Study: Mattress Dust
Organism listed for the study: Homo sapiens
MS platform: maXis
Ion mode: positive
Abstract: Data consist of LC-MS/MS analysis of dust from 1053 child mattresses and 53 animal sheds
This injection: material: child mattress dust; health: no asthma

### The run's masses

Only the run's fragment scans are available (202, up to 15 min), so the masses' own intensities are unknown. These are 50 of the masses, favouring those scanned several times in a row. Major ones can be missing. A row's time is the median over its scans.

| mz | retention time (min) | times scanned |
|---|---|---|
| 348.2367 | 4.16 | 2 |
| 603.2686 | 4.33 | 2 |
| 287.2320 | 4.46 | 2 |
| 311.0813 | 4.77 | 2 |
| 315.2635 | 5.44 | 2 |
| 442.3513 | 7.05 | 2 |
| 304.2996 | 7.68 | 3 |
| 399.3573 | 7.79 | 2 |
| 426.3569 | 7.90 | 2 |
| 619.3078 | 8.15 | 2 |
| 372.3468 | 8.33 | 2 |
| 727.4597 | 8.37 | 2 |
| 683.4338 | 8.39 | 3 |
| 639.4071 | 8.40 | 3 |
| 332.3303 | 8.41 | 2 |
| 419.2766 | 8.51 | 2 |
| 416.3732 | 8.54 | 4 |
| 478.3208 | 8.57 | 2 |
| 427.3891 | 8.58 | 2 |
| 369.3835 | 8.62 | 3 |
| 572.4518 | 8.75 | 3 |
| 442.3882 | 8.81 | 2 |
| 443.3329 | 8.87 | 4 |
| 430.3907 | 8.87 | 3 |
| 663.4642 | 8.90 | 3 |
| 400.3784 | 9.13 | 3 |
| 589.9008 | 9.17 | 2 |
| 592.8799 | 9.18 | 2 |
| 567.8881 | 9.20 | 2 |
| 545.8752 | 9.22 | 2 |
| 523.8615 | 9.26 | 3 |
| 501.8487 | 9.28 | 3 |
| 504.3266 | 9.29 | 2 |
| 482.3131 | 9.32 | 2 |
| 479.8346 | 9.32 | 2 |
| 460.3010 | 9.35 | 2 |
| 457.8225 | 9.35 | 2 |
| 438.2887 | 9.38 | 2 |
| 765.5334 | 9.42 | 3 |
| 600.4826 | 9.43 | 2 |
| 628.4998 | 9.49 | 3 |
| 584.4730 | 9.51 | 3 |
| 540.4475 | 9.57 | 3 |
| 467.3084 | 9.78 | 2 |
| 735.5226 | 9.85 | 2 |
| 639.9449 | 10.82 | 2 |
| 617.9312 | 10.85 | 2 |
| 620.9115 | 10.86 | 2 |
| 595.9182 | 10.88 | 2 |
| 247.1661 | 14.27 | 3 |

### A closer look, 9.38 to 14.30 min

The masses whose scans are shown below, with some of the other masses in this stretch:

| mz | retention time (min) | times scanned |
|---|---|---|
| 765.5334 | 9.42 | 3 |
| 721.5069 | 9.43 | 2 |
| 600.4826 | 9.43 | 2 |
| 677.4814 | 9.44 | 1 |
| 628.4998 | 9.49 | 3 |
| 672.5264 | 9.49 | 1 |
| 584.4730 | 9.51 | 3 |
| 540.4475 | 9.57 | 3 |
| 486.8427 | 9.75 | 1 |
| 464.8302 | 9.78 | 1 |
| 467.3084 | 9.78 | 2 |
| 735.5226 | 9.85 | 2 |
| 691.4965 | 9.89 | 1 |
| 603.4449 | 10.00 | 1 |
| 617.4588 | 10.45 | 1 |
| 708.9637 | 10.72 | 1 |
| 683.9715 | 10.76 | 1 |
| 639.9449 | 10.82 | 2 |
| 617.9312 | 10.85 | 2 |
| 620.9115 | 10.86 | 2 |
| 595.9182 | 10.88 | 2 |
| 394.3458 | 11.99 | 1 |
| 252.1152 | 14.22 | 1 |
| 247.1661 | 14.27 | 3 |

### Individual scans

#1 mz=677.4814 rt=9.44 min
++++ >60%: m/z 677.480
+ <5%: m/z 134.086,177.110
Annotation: Composition C34H70NaO11+; not identified further. Another ion of the same compound would help confirm this.

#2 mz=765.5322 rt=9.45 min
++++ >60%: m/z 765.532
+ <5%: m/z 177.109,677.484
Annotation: Composition C38H78NaO13+; not identified further. Another ion of the same compound would help confirm this.

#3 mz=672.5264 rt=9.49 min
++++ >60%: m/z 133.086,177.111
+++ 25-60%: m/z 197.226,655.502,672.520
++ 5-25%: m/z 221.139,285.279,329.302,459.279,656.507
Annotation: Tentatively CCCCCCCCCCCCCCOCCOCCOCCOCCOCCOCCOCCOCCOCCOCCO or a related isomer (C34H70O11, [M+NH4]+). (p = 0.51).
Fragment ions: 133.086 = C6H13O3+; 197.226 = C14H29+; 221.139 = C10H21O5+; 285.279 = C18H37O2+; 329.302 = C20H41O3+; 459.279 = C20H43O11+; 655.502 = C34H71O11+ loss of NH3; 672.520 = C34H74NO11+ precursor

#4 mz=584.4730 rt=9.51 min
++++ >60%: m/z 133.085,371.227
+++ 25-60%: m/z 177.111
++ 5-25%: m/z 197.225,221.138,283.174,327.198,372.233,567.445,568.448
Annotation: Tentative composition C30H66NO9+. (p = 0.66).
Fragment ions: 133.085 = C6H13O3+; 197.225 = C14H29+; 221.138 = C10H21O5+; 283.174 = C12H27O7+; 327.198 = C14H31O8+; 371.227 = C16H35O9+; 567.445 = C30H63O9+ loss of NH3; 568.448 = C29H62NO9+ loss of CH4
Candidates for C30H62O9 [M+NH4]+, with the chance of each: 47% CCCCCCCCCCCCCCOCCOCCOCCOCCOCCOCCOCCOCCO; 53% none of these

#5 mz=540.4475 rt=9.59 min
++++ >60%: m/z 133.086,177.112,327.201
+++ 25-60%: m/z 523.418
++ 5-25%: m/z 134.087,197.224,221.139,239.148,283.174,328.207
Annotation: Ion C28H62NO8+, likely [M+NH4]+ of C28H58O8; structure open. (p = 0.81).
Fragment ions: 197.224 = C14H29+; 239.148 = C10H23O6+; 283.174 = C12H27O7+; 327.201 = C14H31O8+; 523.418 = C28H59O8+ loss of NH3
Candidates for C28H58O8 [M+NH4]+, with the chance of each: 51% CCCCCCCCCCCCCCOCCOCCOCCOCCOCCOCCOCCO; 3% CCCCCCCCCCCCC(C)OCCOCCOCCOCCOCCOCCOCCO (in silico); 46% none of these

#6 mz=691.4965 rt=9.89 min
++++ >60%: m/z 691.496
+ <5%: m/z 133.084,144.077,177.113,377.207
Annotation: Ion C35H72NaO11+, likely [M+Na]+ of C35H72O11; structure open. Another ion of the same compound would help confirm this. (p = 0.76).
Fragment ions: 133.084 = C6H13O3+; 691.496 = C35H72NaO11+ precursor

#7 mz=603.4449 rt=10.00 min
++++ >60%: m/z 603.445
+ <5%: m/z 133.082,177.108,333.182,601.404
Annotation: Tentative composition C31H64NaO9+. A better scan would help confirm this.

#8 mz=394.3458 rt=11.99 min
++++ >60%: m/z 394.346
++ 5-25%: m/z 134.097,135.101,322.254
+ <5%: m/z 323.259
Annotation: Tentatively DODPA, CC(C)(C)CC(C)(C)c1ccc(Nc2ccc(C(C)(C)CC(C)(C)C)cc2)cc1 (C28H43N, [M+H]+). (p = 0.70). Class: Benzene and substituted derivatives.
Fragment ions: 134.097 = C9H12N+; 322.254 = C23H32N+ loss of C5H12; 394.346 = C28H44N+ precursor
Candidates for C28H43N [M+H]+, with the chance of each: 70% DODPA, CC(C)(C)CC(C)(C)c1ccc(Nc2ccc(C(C)(C)CC(C)(C)C)cc2)cc1; 12% CCCCCC(C)(C)c1ccc(Nc2ccc(C(C)(C)CCCCC)cc2)cc1; 4% CCC(C)(C)C(C)(C)c1ccc(Nc2ccc(C(C)(C)C(C)(C)CC)cc2)cc1; 14% none of these

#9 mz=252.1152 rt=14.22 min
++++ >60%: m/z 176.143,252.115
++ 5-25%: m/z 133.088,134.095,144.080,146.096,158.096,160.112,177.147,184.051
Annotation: Candidate ion formulas, none certain: C14H19ClNO+, score 0.44.

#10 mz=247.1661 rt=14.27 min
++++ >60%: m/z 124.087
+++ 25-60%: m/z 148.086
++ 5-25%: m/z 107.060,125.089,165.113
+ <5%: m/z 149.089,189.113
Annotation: Tentative composition C12H19N6+. (p = 0.74).
Fragment ions: 107.060 = C6H7N2+; 124.087 = C6H10N3+; 148.086 = C8H10N3+ loss of C4H9N3; 165.113 = C8H13N4+ loss of C4H6N2

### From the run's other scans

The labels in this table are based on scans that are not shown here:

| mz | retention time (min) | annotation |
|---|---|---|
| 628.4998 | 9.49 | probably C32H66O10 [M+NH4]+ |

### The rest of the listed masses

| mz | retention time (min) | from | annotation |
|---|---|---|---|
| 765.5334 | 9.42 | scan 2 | probably C38H78NaO13+ |
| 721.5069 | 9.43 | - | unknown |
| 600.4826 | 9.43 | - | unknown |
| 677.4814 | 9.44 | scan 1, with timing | probably [M+Na]+ of the molecule that gives 672.5264 (C34H70O11), usually a lab contaminant |
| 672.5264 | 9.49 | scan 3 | tentatively CCCCCCCCCCCCCCOCCOCCOCCOCCOCCOCCOCCOCCOCCOCCO or an isomer, C34H70O11 [M+NH4]+, usually a lab contaminant |
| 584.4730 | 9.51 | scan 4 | tentatively C30H66NO9+ |
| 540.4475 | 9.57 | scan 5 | probably C28H58O8 [M+NH4]+ |
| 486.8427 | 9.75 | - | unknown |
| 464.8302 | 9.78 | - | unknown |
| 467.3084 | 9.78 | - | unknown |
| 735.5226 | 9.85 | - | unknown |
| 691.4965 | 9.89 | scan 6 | probably C35H72O11 [M+Na]+ |
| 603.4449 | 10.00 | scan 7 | tentatively C31H64NaO9+ |
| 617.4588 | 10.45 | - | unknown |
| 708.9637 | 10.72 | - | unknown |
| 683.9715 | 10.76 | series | probably an ethoxylated polymer, in a series with steps of C2H4O |
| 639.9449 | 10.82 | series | probably an ethoxylated polymer, in a series with steps of C2H4O |
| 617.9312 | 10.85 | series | probably an ethoxylated polymer, in a series with steps of C2H4O |
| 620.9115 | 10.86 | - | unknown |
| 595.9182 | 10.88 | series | probably an ethoxylated polymer, in a series with steps of C2H4O |
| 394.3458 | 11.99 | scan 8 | tentatively DODPA, C28H43N [M+H]+, usually a lab contaminant |
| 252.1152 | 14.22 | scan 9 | unknown |
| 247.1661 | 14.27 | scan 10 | tentatively C12H19N6+ |

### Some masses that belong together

- At 9.49 min, 2 masses probably come from one molecule, tentatively CCCCCCCCCCCCCCOCCOCCOCCOCCOCCOCCOCCOCCOCCOCCO or an isomer (C34H70O11), usually a lab contaminant: 672.5264 [M+NH4]+ and 677.4814 [M+Na]+.